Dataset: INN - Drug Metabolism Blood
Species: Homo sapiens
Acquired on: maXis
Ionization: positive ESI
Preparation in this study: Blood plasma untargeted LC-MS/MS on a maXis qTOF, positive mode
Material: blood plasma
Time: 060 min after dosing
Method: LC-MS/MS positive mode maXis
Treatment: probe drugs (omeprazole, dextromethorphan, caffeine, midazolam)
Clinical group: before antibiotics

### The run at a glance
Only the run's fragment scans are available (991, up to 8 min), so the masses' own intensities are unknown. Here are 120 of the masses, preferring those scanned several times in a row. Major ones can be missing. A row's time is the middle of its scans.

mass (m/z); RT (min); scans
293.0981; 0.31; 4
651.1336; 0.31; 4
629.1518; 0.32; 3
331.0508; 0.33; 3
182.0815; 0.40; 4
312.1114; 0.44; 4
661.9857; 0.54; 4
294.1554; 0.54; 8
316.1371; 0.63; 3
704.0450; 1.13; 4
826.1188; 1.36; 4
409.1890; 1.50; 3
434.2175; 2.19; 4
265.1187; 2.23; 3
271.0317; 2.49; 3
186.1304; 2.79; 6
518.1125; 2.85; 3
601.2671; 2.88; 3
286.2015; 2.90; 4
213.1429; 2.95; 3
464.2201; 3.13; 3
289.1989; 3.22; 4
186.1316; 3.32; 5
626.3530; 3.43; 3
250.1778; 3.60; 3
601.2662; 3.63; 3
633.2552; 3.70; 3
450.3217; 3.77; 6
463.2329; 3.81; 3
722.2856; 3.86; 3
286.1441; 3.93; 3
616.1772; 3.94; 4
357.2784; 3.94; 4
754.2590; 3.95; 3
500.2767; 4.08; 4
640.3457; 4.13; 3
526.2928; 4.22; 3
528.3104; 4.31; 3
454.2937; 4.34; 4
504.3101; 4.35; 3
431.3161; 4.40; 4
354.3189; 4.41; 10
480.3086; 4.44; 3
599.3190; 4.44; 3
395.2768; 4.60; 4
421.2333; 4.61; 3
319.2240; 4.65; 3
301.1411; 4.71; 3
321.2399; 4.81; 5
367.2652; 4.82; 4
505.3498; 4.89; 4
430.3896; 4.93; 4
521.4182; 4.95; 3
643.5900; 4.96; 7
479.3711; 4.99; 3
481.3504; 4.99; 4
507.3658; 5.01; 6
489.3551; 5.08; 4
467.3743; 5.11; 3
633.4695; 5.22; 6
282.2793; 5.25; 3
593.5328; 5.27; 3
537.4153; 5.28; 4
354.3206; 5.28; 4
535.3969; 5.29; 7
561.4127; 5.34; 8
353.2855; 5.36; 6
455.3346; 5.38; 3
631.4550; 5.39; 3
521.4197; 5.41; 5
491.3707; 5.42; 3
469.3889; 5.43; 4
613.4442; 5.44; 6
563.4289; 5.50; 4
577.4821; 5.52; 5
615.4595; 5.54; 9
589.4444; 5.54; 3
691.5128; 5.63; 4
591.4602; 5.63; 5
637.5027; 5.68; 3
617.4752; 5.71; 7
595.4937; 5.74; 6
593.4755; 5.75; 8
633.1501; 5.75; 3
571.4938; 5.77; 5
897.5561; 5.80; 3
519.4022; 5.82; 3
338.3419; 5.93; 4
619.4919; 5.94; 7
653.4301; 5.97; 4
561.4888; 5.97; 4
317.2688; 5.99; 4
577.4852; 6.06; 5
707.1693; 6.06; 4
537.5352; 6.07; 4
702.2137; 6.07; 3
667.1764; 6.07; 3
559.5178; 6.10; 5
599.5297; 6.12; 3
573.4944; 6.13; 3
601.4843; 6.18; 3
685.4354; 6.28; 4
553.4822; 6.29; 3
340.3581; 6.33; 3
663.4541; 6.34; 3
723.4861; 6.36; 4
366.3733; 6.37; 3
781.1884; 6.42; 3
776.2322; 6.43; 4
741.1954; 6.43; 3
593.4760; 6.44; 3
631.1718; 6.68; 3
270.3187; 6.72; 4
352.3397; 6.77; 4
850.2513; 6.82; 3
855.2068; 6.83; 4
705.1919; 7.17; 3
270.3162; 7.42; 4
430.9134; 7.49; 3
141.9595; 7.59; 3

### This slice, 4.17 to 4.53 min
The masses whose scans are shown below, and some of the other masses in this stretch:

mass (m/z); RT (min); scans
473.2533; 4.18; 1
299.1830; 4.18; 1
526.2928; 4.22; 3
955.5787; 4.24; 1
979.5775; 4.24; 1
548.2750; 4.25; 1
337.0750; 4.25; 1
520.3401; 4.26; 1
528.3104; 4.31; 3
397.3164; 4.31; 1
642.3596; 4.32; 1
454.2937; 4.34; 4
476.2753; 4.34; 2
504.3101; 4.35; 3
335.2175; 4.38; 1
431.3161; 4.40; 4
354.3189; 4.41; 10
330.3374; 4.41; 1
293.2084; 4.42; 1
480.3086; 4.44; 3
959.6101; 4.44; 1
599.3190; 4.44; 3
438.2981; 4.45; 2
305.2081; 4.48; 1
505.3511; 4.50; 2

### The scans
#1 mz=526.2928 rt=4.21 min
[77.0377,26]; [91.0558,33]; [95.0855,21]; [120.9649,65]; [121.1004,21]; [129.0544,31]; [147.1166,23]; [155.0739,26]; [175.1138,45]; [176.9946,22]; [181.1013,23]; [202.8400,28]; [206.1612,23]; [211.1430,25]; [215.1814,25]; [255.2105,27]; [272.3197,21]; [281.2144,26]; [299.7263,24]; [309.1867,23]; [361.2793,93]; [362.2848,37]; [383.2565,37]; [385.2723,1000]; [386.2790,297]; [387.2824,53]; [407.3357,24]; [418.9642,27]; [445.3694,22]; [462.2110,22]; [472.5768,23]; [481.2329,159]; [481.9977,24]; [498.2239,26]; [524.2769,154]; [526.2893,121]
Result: [M+H]+ of LPE 22:6, C27H44NO7P (rule-based lipid annotation). The chain is known only by its carbons and double bonds.
Peak assignments: 175.1138 = C12H15O+; 386.2790 = C21H41NO3P+; 481.2329 = C25H38O7P+ (C2H7N lost); 526.2893 = precursor

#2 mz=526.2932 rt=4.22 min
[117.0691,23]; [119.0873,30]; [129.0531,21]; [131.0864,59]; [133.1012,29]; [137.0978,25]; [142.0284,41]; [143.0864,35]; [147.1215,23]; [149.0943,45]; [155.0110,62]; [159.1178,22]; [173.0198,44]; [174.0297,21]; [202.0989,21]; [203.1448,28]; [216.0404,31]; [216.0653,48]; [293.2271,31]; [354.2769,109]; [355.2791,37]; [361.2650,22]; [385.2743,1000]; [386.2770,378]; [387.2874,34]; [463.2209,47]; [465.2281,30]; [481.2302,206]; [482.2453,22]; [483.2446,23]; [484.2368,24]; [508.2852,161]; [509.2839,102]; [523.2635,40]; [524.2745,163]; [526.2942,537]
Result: lysophosphatidylethanolamine; LPE 22:6; C27H44NO7P; [M+H]+. Double-bond position and branching are not determined.
Peak assignments: 131.0864 = C10H11+; 149.0943 = C10H13O+; 173.0198 = C3H10O6P+; 385.2743 = C25H37O3+; 463.2209 = C25H36O6P+; 481.2302 = C25H38O7P+ (C2H7N lost); 508.2852 = C27H43NO6P+ (H2O lost); 526.2942 = precursor

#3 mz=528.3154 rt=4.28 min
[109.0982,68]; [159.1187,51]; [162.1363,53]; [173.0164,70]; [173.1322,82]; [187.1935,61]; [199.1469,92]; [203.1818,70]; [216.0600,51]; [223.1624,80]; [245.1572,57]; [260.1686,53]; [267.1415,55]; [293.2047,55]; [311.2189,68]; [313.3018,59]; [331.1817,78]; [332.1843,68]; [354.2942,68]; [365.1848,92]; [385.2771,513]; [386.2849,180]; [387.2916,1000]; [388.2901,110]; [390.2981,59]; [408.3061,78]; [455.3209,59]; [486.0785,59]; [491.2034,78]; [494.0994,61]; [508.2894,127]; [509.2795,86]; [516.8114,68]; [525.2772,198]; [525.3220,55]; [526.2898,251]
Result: Ion C27H47NO7P+, likely [M+H]+ of C27H46NO7P; structure open. Confidence 0.84. Class: Glycerophospholipids. This scan alone may not settle the call.
Peak assignments: 159.1187 = C12H15+; 173.1322 = C13H17+; 199.1469 = C15H19+; 203.1818 = C15H23+; 311.2189 = C18H31O4+; 365.1848 = C20H30O4P+; 385.2771 = C25H37O3+; 386.2849 = C21H41NO3P+; 387.2916 = C25H39O3+; 390.2981 = C24H40NO3+

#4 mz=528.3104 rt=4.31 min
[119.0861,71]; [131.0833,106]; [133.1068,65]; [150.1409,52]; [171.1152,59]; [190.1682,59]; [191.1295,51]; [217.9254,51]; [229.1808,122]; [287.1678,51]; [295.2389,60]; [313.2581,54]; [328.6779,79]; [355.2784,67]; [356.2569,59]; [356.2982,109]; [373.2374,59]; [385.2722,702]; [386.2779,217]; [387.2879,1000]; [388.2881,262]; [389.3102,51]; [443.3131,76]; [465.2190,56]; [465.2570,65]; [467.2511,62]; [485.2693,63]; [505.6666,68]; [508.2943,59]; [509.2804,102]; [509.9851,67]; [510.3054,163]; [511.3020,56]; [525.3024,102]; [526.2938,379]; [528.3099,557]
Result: Likely the lipid LPE 22:5 (C27H46NO7P, [M+H]+). Confidence 0.74.
Peak assignments: 119.0861 = C9H11+; 171.1152 = C13H15+; 191.1295 = C9H19O4+; 229.1808 = C13H25O3+; 356.2982 = C24H38NO+; 387.2879 = C25H39O3+; 467.2511 = C25H40O6P+ (C2H7NO lost); 485.2693 = C25H42O7P+ (C2H5N lost); 528.3099 = precursor

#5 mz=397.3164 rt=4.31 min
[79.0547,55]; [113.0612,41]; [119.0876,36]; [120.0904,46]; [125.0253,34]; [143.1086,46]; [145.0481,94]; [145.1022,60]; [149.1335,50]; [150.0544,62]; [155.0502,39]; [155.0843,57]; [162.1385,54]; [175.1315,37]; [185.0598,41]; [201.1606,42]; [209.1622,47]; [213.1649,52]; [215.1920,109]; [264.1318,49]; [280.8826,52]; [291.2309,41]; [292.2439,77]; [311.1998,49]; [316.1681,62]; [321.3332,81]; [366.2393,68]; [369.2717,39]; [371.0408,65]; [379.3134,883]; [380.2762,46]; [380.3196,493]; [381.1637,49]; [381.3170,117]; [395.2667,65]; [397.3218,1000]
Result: Low-mass fragments fit 149.1335 C11H17+, 79.0547 C6H7+. No formula scored well. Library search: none.

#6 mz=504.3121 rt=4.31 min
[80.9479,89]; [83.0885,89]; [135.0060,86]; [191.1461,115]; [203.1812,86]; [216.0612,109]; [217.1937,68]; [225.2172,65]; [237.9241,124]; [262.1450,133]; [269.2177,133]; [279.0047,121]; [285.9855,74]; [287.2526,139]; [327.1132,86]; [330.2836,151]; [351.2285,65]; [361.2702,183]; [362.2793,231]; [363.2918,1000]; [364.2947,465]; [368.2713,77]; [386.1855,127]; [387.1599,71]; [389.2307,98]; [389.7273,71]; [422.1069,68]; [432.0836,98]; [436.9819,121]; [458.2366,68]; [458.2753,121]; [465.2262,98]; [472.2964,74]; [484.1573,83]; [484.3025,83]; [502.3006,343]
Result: Likely the lipid LPE 20:3 (C25H46NO7P, [M+H]+). This scan alone may not settle the call. Confidence 0.77.
Peak assignments: 203.1812 = C15H23+; 216.0612 = C5H15NO6P+; 217.1937 = C16H25+; 262.1450 = C15H20NO3+; 361.2702 = C23H37O3+; 362.2793 = C19H41NO3P+; 363.2918 = C23H39O3+

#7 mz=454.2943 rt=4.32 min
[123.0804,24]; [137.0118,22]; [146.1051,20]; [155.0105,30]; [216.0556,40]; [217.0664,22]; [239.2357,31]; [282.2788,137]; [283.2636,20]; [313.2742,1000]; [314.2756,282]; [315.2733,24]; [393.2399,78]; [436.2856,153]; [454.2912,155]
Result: Level 3: LPE 16:0 | C21H44NO7P | [M+H]+.
Peak assignments: 282.2788 = C18H36NO+; 313.2742 = C19H37O3+; 393.2399 = C19H38O6P+ (C2H7NO lost); 436.2856 = C21H43NO6P+ (H2O lost); 454.2912 = precursor

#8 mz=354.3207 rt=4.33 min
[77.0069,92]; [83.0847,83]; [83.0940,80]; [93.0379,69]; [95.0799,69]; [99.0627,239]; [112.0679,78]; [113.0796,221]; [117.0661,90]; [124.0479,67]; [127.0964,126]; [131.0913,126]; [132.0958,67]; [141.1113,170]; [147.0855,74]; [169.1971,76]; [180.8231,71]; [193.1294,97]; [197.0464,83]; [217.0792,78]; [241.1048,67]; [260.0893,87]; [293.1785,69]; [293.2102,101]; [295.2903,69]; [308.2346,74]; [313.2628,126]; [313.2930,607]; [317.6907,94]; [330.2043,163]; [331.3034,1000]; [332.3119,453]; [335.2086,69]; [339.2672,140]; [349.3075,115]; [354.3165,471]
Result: Low-mass fragments fit 169.1971 C12H25+, 83.0847 C6H11+. No formula scored well. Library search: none.

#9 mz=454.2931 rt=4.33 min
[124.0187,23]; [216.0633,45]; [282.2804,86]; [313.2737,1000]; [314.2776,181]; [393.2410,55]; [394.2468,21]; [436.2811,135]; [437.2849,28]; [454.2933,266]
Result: lysophosphatidylethanolamine; LPE 16:0; C21H44NO7P; [M+H]+. Branching and the place of the chain on the backbone are not determined.
Peak assignments: 282.2804 = C18H36NO+; 313.2737 = C19H37O3+; 393.2410 = C19H38O6P+ (C2H7NO lost); 436.2811 = C21H43NO6P+ (H2O lost); 454.2933 = precursor

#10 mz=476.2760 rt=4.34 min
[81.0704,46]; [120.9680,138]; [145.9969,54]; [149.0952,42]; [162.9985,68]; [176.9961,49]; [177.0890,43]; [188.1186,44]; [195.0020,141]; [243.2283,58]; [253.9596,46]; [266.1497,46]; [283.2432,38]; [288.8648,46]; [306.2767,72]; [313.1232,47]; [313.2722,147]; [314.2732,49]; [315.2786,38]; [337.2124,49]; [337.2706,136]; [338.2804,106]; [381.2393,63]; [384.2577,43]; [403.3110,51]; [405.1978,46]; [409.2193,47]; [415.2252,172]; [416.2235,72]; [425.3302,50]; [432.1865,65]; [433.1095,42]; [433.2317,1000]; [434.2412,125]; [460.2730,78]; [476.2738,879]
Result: Elutes with scan 7, and together they fit one molecule, C21H44NO7P, as [M+H]+ there and [M+Na]+ here. Likely the lipid LPE 16:0 (C21H44NO7P, [M+Na]+). Confidence 0.83.
Peak assignments: 81.0704 = C6H9+; 120.9680 = C2H2O4P+; 145.9969 = C2H6NNaO3P+; 195.0020 = C3H9NaO6P+; 266.1497 = C11H25NO4P+; 313.2722 = C19H37O3+; 337.2124 = C16H34O5P+; 337.2706 = C19H38NaO3+; 338.2804 = C17H41NO3P+; 381.2393 = C18H38O6P+ (C3H6NNaO lost); 405.1978 = C17H35NaO7P+ (C4H9N lost); 415.2252 = C19H37NaO6P+ (C2H7NO lost); 433.2317 = C19H39NaO7P+ (C2H5N lost); 476.2738 = precursor

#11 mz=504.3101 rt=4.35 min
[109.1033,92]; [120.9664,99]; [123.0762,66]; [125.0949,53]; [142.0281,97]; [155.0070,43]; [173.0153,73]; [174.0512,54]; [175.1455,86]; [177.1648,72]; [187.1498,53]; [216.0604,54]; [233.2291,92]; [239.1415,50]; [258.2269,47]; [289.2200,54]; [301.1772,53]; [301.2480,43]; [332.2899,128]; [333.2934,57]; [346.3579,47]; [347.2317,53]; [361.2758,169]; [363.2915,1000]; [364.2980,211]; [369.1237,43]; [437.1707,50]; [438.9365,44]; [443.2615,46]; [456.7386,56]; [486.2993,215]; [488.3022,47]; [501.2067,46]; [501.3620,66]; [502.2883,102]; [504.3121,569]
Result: [M+H]+ of LPE 20:3, C25H46NO7P (rule-based lipid annotation).
Peak assignments: 125.0949 = C8H13O+; 174.0512 = C3H13NO5P+; 177.1648 = C13H21+; 187.1498 = C14H19+; 233.2291 = C17H29+; 301.1772 = C12H30O6P+; 347.2317 = C18H36O4P+; 361.2758 = C23H37O3+; 363.2915 = C23H39O3+; 364.2980 = C19H43NO3P+; 486.2993 = C25H45NO6P+ (H2O lost); 504.3121 = precursor

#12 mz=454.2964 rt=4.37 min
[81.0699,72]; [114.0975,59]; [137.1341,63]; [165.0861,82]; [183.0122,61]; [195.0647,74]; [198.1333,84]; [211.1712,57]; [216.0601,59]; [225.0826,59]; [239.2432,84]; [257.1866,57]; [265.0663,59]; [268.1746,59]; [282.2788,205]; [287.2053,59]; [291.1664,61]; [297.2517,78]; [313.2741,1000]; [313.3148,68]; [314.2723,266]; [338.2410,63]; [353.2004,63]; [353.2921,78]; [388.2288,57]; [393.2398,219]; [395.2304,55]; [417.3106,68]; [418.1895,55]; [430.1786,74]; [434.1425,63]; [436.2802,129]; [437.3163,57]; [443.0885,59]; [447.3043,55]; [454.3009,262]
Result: Likely the lipid LPE 16:0 (C21H44NO7P, [M+H]+). Confidence 0.74.
Peak assignments: 81.0699 = C6H9+; 137.1341 = C10H17+; 195.0647 = C10H11O4+; 211.1712 = C13H23O2+; 282.2788 = C18H36NO+; 313.2741 = C19H37O3+; 388.2288 = C19H35NO5P+; 393.2398 = C19H38O6P+ (C2H7NO lost); 436.2802 = C21H43NO6P+ (H2O lost)

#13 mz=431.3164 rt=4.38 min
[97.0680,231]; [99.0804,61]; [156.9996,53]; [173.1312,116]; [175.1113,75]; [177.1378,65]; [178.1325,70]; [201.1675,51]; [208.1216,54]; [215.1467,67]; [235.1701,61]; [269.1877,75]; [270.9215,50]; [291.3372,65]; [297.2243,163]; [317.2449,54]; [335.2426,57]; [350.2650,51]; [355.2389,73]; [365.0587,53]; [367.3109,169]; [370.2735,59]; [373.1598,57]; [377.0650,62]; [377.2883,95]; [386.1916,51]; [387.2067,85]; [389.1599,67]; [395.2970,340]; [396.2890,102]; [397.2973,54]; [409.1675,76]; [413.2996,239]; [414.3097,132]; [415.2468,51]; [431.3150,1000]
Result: Best ion formula, uncertain: C27H43O4+.

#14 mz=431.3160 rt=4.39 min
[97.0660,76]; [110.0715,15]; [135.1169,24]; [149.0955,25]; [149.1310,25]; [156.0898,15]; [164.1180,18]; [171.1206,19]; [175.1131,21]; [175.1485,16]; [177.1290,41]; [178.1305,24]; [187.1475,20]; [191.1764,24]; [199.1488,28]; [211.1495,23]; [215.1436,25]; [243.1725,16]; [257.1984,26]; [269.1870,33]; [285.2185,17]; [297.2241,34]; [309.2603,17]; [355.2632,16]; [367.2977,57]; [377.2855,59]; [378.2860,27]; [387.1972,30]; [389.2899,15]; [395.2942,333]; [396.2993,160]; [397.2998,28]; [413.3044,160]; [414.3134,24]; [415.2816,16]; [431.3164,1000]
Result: Level 3: C27H42O4 | [M+H]+ | CC(CCCC(C)C1CCC2C3C(O)CC4=CC(=O)CCC4(C)C3CCC12C)C(=O)O or isomer. Class: Steroids and steroid derivatives.
Peak assignments: 97.0660 = C6H9O+; 135.1169 = C10H15+; 149.0955 = C10H13O+; 175.1131 = C12H15O+; 177.1290 = C12H17O+; 187.1475 = C14H19+; 211.1495 = C16H19+; 215.1436 = C15H19O+; 243.1725 = C17H23O+; 269.1870 = C19H25O+; 297.2241 = C21H29O+; 367.2977 = C26H39O+ (CH2O2 + H2O lost); 377.2855 = C27H37O+ (3 H2O lost); 395.2942 = C27H39O2+ (2 H2O lost); 413.3044 = C27H41O3+ (H2O lost); 431.3164 = precursor

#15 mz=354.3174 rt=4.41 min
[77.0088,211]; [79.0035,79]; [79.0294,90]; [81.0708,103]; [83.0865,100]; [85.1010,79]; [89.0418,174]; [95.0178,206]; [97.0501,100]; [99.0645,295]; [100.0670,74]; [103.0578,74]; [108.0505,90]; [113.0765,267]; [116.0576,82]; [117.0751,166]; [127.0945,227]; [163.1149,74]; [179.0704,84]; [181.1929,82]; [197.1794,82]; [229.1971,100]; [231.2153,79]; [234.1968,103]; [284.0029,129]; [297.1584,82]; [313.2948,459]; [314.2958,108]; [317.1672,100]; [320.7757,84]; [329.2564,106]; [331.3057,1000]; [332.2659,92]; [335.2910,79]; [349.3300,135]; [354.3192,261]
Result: Low-mass fragments fit 85.1010 C6H13+, 83.0865 C6H11+, 81.0708 C6H9+. No formula scored well. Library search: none.

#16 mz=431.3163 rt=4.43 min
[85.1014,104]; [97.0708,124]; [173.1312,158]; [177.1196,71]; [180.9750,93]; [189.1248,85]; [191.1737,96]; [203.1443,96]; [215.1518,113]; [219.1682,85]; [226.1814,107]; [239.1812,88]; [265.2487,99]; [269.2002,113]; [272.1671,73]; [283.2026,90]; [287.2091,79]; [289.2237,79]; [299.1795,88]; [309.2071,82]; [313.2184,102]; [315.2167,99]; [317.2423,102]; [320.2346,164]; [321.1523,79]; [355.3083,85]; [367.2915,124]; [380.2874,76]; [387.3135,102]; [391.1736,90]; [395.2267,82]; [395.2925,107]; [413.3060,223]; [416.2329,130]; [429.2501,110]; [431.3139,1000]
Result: Ion formula C27H43O4+; adduct and structure open. This scan alone may not settle the call.

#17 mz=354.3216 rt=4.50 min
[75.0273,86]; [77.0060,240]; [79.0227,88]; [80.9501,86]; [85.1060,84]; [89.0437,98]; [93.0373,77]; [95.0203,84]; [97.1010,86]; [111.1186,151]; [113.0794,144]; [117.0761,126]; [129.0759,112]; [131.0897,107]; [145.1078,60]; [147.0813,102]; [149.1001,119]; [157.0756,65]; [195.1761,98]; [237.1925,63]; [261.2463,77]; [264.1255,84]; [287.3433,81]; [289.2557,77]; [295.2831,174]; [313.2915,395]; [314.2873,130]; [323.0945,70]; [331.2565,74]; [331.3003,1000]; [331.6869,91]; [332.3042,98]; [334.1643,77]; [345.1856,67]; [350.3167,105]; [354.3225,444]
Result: Low-mass fragments fit 111.1186 C8H15+, 97.1010 C7H13+. No formula scored well. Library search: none.

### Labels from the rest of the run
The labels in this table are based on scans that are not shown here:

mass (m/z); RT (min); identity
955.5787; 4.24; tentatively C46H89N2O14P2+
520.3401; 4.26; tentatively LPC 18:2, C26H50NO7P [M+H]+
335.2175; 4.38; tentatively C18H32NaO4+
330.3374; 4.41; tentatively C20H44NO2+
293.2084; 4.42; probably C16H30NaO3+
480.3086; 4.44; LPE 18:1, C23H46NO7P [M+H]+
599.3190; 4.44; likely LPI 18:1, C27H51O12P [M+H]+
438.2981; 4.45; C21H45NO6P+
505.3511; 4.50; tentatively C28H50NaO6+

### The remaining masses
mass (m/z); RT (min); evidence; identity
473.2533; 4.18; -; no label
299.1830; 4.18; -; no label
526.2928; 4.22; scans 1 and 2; LPE 22:6, C27H44NO7P [M+H]+
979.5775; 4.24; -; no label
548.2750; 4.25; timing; probably [M+Na]+ of the molecule that gives 526.2928 (LPE 22:6)
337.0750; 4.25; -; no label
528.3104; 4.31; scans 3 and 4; likely LPE 22:5, C27H46NO7P [M+H]+
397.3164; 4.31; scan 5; no label
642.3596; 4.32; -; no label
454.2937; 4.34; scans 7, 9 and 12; LPE 16:0, C21H44NO7P [M+H]+
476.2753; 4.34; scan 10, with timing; probably [M+Na]+ of the molecule that gives 454.2937 (LPE 16:0)
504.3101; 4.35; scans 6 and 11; likely LPE 20:3, C25H46NO7P [M+H]+
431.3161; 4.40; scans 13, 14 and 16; tentatively CC(CCCC(C)C1CCC2C3C(O)CC4=CC(=O)CCC4(C)C3CCC12C)C(=O)O or an isomer, C27H42O4 [M+H]+
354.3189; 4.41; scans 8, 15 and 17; no label
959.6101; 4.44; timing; probably [2M+H]+ of the molecule that gives 480.3086 (LPE 18:1)
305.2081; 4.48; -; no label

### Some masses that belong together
- At 4.22 min, 2 masses probably come from one molecule, LPE 22:6 (C27H44NO7P): 526.2928 [M+H]+ and 548.2750 [M+Na]+.
- At 4.34 min, 2 masses probably come from one molecule, LPE 16:0 (C21H44NO7P): 454.2937 [M+H]+ and 476.2753 [M+Na]+.
- At 4.44 min, 2 masses probably come from one molecule, LPE 18:1 (C23H46NO7P): 480.3086 [M+H]+ and 959.6101 [2M+H]+.